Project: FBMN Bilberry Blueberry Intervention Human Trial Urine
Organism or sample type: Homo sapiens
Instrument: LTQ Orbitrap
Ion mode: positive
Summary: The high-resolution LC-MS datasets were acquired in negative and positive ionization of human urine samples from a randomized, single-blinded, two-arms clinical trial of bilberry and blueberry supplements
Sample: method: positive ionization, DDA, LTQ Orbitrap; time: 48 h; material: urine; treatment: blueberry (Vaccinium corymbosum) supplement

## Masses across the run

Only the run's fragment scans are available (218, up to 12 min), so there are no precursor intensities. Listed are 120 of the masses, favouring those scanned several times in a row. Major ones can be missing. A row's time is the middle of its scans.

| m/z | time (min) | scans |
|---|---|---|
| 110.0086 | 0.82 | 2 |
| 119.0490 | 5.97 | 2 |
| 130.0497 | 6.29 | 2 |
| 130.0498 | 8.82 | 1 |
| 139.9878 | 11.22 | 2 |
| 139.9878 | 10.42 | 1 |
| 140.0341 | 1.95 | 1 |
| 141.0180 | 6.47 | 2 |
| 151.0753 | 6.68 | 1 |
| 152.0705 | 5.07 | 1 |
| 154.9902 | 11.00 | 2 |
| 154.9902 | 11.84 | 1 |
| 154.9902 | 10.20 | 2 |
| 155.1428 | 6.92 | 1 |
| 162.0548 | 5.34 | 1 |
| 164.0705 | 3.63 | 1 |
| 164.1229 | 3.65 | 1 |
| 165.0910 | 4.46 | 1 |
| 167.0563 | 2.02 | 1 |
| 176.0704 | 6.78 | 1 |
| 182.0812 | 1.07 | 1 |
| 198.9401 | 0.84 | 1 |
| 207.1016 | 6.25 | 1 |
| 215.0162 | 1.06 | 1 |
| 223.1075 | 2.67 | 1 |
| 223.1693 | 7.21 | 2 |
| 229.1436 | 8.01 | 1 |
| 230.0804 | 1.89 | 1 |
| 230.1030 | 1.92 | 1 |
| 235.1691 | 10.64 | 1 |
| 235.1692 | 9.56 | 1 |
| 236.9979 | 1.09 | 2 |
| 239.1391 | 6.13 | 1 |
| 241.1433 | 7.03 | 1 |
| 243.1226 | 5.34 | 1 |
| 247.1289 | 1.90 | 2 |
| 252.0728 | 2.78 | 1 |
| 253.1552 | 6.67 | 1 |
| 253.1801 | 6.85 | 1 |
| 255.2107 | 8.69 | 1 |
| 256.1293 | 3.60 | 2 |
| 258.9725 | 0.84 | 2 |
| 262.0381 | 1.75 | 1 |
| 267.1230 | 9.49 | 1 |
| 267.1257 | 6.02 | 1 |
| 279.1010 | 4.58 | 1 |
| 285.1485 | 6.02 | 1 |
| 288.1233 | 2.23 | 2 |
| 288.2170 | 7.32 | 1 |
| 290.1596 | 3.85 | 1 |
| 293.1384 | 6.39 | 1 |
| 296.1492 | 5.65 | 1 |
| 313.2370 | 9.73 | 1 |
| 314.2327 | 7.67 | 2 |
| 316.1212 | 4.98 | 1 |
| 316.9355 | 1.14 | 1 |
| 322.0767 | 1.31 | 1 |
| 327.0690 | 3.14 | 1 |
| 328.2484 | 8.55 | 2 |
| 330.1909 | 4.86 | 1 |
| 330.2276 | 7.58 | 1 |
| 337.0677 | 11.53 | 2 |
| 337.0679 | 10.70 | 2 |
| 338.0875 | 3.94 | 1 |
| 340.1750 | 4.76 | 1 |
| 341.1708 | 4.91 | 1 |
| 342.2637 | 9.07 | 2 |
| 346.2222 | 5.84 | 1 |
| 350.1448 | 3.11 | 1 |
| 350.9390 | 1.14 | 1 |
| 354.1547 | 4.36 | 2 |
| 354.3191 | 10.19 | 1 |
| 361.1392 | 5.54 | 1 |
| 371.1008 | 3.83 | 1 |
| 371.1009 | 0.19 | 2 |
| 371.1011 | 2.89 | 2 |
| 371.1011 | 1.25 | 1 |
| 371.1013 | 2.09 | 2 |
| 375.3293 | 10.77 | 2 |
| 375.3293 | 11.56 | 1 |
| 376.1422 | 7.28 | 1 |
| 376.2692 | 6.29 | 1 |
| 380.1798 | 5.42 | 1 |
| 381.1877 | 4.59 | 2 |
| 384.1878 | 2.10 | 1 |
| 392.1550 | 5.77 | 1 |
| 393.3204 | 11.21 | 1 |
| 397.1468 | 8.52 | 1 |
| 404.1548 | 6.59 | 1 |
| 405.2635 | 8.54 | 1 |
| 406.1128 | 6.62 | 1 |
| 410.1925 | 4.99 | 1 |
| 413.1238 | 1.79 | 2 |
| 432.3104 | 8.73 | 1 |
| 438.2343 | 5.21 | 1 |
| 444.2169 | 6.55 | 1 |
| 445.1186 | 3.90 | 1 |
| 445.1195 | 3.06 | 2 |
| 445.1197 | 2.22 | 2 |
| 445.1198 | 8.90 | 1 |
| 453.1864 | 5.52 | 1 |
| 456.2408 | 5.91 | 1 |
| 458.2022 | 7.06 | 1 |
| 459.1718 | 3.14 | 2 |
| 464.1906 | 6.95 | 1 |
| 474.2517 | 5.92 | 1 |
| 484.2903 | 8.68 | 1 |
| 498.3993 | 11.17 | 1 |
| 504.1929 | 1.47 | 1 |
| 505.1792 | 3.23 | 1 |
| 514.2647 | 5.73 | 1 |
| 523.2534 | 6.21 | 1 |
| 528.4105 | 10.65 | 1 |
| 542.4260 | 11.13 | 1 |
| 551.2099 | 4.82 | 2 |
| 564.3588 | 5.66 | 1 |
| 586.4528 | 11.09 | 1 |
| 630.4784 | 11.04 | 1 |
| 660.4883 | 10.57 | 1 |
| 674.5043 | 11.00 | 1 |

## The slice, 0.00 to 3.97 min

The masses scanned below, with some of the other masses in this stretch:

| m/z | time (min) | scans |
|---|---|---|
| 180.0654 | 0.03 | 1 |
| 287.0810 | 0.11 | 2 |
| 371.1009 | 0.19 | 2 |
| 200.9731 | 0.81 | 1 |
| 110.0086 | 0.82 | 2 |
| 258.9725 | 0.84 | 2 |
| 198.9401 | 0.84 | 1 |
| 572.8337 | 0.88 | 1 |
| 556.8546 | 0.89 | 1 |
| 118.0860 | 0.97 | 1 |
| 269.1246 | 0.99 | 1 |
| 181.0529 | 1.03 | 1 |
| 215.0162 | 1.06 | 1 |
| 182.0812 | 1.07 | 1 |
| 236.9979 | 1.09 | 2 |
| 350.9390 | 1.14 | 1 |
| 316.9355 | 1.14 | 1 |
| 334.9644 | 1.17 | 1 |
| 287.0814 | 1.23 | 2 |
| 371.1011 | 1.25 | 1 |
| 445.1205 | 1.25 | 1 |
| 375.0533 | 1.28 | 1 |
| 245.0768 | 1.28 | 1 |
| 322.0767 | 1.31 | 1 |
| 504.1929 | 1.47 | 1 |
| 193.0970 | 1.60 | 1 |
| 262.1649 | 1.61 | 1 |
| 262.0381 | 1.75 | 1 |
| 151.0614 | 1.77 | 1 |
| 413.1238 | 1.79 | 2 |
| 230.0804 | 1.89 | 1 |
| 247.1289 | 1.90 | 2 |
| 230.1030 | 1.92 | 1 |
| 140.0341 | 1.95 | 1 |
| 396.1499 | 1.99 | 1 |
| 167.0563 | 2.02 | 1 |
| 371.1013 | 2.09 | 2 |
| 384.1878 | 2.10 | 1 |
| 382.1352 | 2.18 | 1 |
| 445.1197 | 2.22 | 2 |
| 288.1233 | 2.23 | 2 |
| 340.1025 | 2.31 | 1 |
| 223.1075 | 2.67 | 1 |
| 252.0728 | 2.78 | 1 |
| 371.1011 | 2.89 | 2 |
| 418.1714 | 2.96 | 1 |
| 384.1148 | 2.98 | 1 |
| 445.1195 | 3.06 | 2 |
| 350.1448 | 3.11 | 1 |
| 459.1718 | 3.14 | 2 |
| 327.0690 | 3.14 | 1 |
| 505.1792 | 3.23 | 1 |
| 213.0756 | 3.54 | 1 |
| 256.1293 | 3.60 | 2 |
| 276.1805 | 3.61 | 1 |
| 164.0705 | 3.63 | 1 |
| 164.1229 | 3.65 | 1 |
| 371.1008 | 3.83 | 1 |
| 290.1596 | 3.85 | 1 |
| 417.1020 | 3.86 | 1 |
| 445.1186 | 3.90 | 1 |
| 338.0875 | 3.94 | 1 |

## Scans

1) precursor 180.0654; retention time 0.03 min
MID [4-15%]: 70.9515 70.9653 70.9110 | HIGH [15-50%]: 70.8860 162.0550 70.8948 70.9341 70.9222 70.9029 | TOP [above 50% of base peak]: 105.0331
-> Tentatively Hippuric acid, O=C(O)CNC(=O)c1ccccc1 (C9H9NO3, [M+H]+). Some main peaks are unassigned, so the spectrum may be mixed.

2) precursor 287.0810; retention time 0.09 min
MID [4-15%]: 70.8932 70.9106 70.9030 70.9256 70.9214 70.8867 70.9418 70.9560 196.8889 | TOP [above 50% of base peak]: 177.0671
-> Best ion formula, uncertain: C9H21O6P2+. A better scan would help confirm this.
Structure candidates for C9H20O6P2 [M+H]+, most likely first:
CCC1(COP(C)(=O)OC)COP(C)(=O)OC1, p=24%
other, p=76%
Peak assignments:
m/z 177.0671 C7H14O3P+

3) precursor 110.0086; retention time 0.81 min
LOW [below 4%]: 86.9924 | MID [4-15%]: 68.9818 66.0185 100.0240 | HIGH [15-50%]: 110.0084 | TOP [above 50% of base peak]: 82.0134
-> Probably not a sample metabolite as such: magnesium adduct ion, MgC3H4NO2+.

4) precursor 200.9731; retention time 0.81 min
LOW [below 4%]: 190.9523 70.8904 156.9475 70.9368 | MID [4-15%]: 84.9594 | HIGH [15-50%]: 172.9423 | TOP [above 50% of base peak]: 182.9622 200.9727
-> Reads as inorganic or metal-containing ion.

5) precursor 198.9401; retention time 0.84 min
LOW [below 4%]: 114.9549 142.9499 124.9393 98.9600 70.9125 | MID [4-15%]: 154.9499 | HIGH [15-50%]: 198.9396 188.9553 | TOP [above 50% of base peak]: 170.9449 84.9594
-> Reads as inorganic or metal-containing ion.

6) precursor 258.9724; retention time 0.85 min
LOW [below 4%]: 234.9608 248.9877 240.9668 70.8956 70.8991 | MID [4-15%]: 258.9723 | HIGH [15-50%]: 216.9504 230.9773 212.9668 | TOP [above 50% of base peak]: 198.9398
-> Reads as inorganic or metal-containing ion.

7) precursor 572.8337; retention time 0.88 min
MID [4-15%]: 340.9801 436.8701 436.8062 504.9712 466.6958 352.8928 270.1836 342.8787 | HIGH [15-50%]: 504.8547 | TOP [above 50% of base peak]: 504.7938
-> Reads as inorganic or metal-containing ion.

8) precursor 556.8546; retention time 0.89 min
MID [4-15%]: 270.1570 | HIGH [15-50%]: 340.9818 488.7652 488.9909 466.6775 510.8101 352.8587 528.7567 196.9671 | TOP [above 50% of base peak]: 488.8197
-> Reads as inorganic or metal-containing ion.

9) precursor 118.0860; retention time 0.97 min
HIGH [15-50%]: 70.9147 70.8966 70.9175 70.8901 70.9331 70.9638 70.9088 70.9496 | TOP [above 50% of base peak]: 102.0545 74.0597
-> Composition C5H12NO2+; not identified further. Some main peaks are unassigned, so the spectrum may be mixed.

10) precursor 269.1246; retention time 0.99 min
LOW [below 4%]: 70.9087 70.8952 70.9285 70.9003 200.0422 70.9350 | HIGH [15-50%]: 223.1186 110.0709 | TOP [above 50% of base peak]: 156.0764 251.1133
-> Putatively N-Acetyl-L-carnosine (C11H16N4O4, [M+H]+): [nH]1cncc1CC(NC(=O)CCNC(C)=O)C(=O)O. Belongs to Peptidomimetics.
Peak assignments:
m/z 110.0709 C5H8N3+ histidine immonium
m/z 156.0764 C6H10N3O2+ (*NC(Cc1cnc[nH]1)C(=O)O)
m/z 223.1186 C10H15N4O2+ (loss of CH2O2)
m/z 251.1133 C11H15N4O3+ (loss of H2O)

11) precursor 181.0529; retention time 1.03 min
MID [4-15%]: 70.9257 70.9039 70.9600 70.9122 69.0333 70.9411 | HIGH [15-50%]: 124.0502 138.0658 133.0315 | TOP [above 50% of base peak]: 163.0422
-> Best ion formula, uncertain: C6H13O4S+.
Structure candidates for C6H12O4S [M+H]+, most likely first:
3,4,5-trihydroxy-1-methylsulfanylpentan-2-one, CSCC(=O)C(O)C(O)CO, p=10%
other, p=90%
Peak assignments:
m/z 69.0333 C4H5O+
m/z 133.0315 C5H9O2S+ (loss of CH4O2)
m/z 163.0422 C6H11O3S+ (loss of H2O)

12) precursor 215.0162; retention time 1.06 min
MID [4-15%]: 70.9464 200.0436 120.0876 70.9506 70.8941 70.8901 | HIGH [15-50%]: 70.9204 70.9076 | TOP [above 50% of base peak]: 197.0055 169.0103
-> Tentatively Citric acid, O=C(O)CC(O)(CC(=O)O)C(=O)O (C6H8O7, [M+Na]+).
Structure candidates for C6H8O7 [M+Na]+, most likely first:
Citric acid, O=C(O)CC(O)(CC(=O)O)C(=O)O, p=56%
other, p=44%
Peak assignments:
m/z 169.0103 C5H6NaO5+ (loss of CH2O2)
m/z 197.0055 C6H6NaO6+ (loss of H2O)

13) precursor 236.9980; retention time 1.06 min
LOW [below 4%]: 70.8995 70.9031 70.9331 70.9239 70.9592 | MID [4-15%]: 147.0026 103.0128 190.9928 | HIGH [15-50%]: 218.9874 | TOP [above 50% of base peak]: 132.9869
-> Comes out with scan 12, and the two masses fit one molecule, C6H8O7, as [M+Na]+ there and [M+2Na-H]+ here. Going by this scan only: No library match. Ranked ion formulas (unconfirmed): C8H10ClO4S+, score 0.27; C7H10O5PS+, score 0.26. Precursor loses H2O to 218.9874.

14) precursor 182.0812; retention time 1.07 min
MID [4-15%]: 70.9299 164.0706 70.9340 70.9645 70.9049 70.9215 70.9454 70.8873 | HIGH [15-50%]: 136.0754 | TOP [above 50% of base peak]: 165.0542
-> Ion C9H12NO3+, likely [M+H]+ of C9H11NO3; structure open.
Structure candidates for C9H11NO3 [M+H]+, most likely first:
Tyrosine, NC(Cc1ccc(O)cc1)C(=O)O, p=24%
other, p=76%
Peak assignments:
m/z 136.0754 C8H10NO+ (loss of CH2O2)
m/z 164.0706 C9H10NO2+ (loss of H2O)
m/z 165.0542 C9H9O3+ (loss of NH3)

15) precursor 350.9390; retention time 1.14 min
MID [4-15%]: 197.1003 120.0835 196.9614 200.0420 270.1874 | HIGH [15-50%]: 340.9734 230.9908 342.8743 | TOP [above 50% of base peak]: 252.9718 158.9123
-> Reads as inorganic or metal-containing ion.

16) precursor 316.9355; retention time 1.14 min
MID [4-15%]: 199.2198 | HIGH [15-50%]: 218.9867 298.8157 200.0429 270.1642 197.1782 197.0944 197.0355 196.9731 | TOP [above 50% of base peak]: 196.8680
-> Reads as inorganic or metal-containing ion.

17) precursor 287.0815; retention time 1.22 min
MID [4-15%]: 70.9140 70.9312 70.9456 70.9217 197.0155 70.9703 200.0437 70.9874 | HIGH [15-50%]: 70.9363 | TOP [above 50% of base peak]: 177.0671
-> Best ion formula, uncertain: C9H21O6P2+. A better scan would help confirm this.
Structure candidates for C9H20O6P2 [M+H]+, most likely first:
CCC1(COP(C)(=O)OC)COP(C)(=O)OC1, p=29%
other, p=71%
Peak assignments:
m/z 177.0671 C7H14O3P+

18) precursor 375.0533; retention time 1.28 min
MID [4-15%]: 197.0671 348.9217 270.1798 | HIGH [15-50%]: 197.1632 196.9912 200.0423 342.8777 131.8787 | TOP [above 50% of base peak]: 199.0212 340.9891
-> Best ion formula, uncertain: C12H16NaO12+. Some main peaks are unassigned, so the spectrum may be mixed.

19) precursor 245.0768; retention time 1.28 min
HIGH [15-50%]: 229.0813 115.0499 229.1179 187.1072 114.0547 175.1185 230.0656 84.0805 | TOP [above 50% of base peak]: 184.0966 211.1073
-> Composition C9H13N2O6+; not identified further. A better scan would help confirm this. Some main peaks are unassigned, so the spectrum may be mixed.

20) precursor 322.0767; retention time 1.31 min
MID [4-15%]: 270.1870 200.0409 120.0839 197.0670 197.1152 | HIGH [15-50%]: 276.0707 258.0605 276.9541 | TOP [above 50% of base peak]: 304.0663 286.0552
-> Best ion formula, uncertain: C11H16NO10+. A better scan would help confirm this.
Peak assignments:
m/z 258.0605 C10H12NO7+ (loss of CH2O2 + H2O)
m/z 276.0707 C10H14NO8+ (loss of CH2O2)
m/z 286.0552 C11H12NO8+ (loss of 2 H2O)
m/z 304.0663 C11H14NO9+ (loss of H2O)

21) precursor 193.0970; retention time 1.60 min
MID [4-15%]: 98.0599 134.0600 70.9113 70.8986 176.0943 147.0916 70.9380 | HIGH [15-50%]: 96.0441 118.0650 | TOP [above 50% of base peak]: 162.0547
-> Ion C10H13N2O2+, likely [M+H]+ of C10H12N2O2; structure open.
Structure candidates for C10H12N2O2 [M+H]+, most likely first:
cotinine N-oxide, CN1C(=O)CCC1c1ccc[n+]([O-])c1, p=20%
Oxoamide, CNC(=O)CCC(=O)c1cccnc1, p=5%
5'-hydroxycotinine, CN1C(=O)CCC1(O)c1cccnc1, p=4%
other, p=71%
Peak assignments:
m/z 96.0441 C5H6NO+ (loss of C5H7NO)
m/z 98.0599 C5H8NO+ (loss of C5H5NO)
m/z 118.0650 C8H8N+ (loss of C2H5NO2)
m/z 134.0600 C8H8NO+ (loss of C2H5NO)
m/z 147.0916 C9H11N2+ (loss of CH2O2)
m/z 162.0547 C9H8NO2+ (loss of CH5N)

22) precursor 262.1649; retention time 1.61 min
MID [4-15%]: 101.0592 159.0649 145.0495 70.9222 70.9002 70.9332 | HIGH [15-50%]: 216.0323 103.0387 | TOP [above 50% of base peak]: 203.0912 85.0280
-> Composition C12H24NO5+; not identified further.
Peak assignments:
m/z 85.0280 C4H5O2+
m/z 101.0592 C5H9O2+
m/z 103.0387 C4H7O3+
m/z 145.0495 C6H9O4+
m/z 159.0649 C7H11O4+
m/z 203.0912 C9H15O5+ (loss of C3H9N)

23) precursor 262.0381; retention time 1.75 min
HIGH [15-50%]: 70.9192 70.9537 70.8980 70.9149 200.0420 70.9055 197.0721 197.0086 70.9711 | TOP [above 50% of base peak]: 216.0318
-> Best ion formula, uncertain: C9H12NO6S+. Some main peaks are unassigned, so the spectrum may be mixed.

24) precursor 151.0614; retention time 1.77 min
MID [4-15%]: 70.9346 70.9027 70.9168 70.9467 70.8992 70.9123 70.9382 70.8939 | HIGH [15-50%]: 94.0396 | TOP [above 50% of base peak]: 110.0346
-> Composition C6H7N4O+; not identified further.
Peak assignments:
m/z 94.0396 C4H4N3+ (loss of C2H3NO)
m/z 110.0346 C4H4N3O+ (loss of C2H3N)

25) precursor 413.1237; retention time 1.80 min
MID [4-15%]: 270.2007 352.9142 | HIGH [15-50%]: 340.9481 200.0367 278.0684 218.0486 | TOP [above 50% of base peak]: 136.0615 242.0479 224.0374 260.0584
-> Ion C15H21N6O6S+, likely [M+H]+ of C15H20N6O6S; structure open. Class: 5'-deoxyribonucleosides.
Structure candidates for C15H20N6O6S [M+H]+, most likely first:
CC(=O)NC(CSCC1OC(n2cnc3c(N)ncnc32)C(O)C1O)C(=O)O (in silico), p=19%
other, p=81%
Peak assignments:
m/z 136.0615 C5H6N5+
m/z 224.0374 C10H10NO3S+
m/z 242.0479 C10H12NO4S+
m/z 260.0584 C10H14NO5S+
m/z 278.0684 C10H16NO6S+

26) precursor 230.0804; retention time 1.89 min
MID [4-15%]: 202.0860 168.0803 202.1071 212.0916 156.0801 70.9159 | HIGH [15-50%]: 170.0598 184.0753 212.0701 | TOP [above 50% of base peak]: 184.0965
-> Best ion formula, uncertain: C13H12NO3+. Some main peaks are unassigned, so the spectrum may be mixed.

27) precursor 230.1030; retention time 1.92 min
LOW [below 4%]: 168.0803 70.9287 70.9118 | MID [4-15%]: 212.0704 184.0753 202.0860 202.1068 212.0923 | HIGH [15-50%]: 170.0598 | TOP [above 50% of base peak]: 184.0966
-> Best ion formula, uncertain: C10H16NO5+. A better scan would help confirm this.
Peak assignments:
m/z 184.0966 C9H14NO3+ (loss of CH2O2)
m/z 202.1068 C9H16NO4+ (loss of CO)

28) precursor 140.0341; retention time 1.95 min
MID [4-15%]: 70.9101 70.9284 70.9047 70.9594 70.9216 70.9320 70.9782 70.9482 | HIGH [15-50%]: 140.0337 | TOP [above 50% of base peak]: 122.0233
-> Composition C6H6NO3+; not identified further.
Structure candidates for C6H5NO3 [M+H]+, most likely first:
6-hydroxynicotinate, O=C(O)c1ccc(=O)[nH]c1, p=13%
2-oxo-1H-pyridine-3-carboxylic acid, O=C(O)c1ccc[nH]c1=O, p=11%
other, p=76%
Peak assignments:
m/z 122.0233 C6H4NO2+ (loss of H2O)
m/z 140.0337 C6H6NO3+ (precursor)

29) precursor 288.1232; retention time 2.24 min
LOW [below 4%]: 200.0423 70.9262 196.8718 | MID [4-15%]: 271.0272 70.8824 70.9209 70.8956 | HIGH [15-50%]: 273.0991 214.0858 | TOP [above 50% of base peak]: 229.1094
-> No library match. Ranked ion formulas (unconfirmed): C16H18NO4+, score 0.80. Top candidate: [M+H]+ of C16H17NO4.

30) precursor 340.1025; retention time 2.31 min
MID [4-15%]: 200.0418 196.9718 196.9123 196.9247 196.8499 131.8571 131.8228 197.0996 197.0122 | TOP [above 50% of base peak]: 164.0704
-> Best ion formula, uncertain: C15H18NO8+.
Peak assignments:
m/z 164.0704 C9H10NO2+

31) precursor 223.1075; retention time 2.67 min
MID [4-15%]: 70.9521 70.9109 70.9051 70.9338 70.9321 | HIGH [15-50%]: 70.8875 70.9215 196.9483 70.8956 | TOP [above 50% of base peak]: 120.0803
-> Best ion formula, uncertain: C11H15N2O3+. Some main peaks are unassigned, so the spectrum may be mixed.

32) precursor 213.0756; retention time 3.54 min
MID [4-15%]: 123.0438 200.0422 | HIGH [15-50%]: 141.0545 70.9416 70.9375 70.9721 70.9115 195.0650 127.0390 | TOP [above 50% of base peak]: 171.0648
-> Composition C10H13O5+; not identified further. Some main peaks are unassigned, so the spectrum may be mixed.

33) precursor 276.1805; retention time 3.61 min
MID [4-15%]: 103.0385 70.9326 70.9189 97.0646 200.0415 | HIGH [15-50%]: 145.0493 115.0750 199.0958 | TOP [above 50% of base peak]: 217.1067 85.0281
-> Lipid: CAR 6:0;O (C13H25NO5, [M+H]+).
Peak assignments:
m/z 85.0281 C4H5O2+
m/z 97.0646 C6H9O+
m/z 103.0385 C4H7O3+
m/z 115.0750 C6H11O2+
m/z 145.0493 C6H9O4+
m/z 199.0958 C10H15O4+
m/z 217.1067 C10H17O5+ (loss of C3H9N)

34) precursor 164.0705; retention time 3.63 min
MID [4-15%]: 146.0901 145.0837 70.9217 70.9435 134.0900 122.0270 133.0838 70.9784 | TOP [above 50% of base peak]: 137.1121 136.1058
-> Best ion formula, uncertain: C9H10NO2+. Some main peaks are unassigned, so the spectrum may be mixed.

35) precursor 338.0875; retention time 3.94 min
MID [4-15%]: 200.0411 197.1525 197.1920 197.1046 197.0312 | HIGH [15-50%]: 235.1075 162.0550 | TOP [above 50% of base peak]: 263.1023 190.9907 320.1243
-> Best ion formula, uncertain: C15H16NO8+. A better scan would help confirm this. Some main peaks are unassigned, so the spectrum may be mixed.

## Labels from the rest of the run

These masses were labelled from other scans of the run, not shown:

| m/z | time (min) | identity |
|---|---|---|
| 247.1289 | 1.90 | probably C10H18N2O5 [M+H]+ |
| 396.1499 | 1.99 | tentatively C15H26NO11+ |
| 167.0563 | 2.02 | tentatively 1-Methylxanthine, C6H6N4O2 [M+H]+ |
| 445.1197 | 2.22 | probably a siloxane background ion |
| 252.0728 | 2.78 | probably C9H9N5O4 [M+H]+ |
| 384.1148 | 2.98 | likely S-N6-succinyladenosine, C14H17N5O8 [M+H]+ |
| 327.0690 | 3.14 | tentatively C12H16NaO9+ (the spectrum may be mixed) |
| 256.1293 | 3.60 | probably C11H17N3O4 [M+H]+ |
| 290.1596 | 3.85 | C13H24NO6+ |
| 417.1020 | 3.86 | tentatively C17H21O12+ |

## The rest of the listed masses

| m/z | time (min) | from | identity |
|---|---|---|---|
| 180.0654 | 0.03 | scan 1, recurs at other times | tentatively Hippuric acid, C9H9NO3 [M+H]+ (the spectrum may be mixed) (perhaps background, or a peak's tail) |
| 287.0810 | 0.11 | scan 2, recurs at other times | tentatively C9H21O6P2+ (perhaps background, or a peak's tail) |
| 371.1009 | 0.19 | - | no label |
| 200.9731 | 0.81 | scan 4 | probably an inorganic or metal-containing ion |
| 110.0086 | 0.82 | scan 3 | probably a magnesium adduct ion |
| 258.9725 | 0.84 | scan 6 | probably an inorganic or metal-containing ion |
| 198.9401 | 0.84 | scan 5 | probably an inorganic or metal-containing ion |
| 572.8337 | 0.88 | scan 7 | probably an inorganic or metal-containing ion |
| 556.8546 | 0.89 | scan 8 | probably an inorganic or metal-containing ion |
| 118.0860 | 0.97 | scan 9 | probably C5H12NO2+ (the spectrum may be mixed) |
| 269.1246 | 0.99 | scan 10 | putatively N-Acetyl-L-carnosine, C11H16N4O4 [M+H]+ |
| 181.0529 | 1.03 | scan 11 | tentatively C6H13O4S+ |
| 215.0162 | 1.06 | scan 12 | tentatively Citric acid, C6H8O7 [M+Na]+ |
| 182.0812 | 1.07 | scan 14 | probably C9H11NO3 [M+H]+ |
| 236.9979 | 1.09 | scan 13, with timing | probably [M+2Na-H]+ of the molecule that gives 215.0162 (tentatively Citric acid) |
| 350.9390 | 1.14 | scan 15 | probably an inorganic or metal-containing ion |
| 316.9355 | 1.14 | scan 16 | probably an inorganic or metal-containing ion |
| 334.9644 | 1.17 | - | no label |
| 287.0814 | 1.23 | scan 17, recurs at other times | tentatively C9H21O6P2+ (perhaps background, or a peak's tail) |
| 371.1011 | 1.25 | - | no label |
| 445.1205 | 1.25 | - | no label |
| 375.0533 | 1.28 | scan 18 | tentatively C12H16NaO12+ (the spectrum may be mixed) |
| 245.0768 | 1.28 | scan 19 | probably C9H13N2O6+ (the spectrum may be mixed) |
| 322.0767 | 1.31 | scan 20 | tentatively C11H16NO10+ |
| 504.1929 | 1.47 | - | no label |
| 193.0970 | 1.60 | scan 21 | probably C10H12N2O2 [M+H]+ |
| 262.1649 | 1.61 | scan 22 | C12H24NO5+ |
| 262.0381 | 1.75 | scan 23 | tentatively C9H12NO6S+ (the spectrum may be mixed) |
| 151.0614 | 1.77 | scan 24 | C6H7N4O+ |
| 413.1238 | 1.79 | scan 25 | probably C15H20N6O6S [M+H]+ |
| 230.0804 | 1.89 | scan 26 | tentatively C13H12NO3+ (the spectrum may be mixed) |
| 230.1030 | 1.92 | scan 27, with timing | probably [M+H-NH3]+ of the molecule that gives 247.1289 (C10H18N2O5) |
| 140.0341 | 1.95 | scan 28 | C6H6NO3+ |
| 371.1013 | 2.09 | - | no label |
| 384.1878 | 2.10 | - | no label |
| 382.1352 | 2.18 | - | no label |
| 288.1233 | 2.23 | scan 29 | no label |
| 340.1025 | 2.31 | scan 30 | tentatively C15H18NO8+ |
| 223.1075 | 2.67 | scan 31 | tentatively C11H15N2O3+ (the spectrum may be mixed) |
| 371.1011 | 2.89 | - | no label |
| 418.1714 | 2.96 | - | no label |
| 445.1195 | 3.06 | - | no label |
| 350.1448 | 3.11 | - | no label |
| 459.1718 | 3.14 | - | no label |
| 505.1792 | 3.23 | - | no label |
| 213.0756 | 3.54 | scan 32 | probably C10H13O5+ (the spectrum may be mixed) |
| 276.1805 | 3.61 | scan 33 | CAR 6:0;O, C13H25NO5 [M+H]+ |
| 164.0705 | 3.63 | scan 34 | tentatively C9H10NO2+ (the spectrum may be mixed) |
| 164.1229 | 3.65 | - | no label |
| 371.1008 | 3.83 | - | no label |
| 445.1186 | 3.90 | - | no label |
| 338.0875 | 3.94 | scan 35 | tentatively C15H16NO8+ (the spectrum may be mixed) |

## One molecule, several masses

- At 1.06 min, 2 masses probably come from one molecule, tentatively Citric acid (C6H8O7): 215.0162 [M+Na]+ and 236.9979 [M+2Na-H]+.
- At 1.90 min, 2 masses probably come from one molecule, C10H18N2O5: 247.1289 [M+H]+ and 230.1030 [M+H-NH3]+.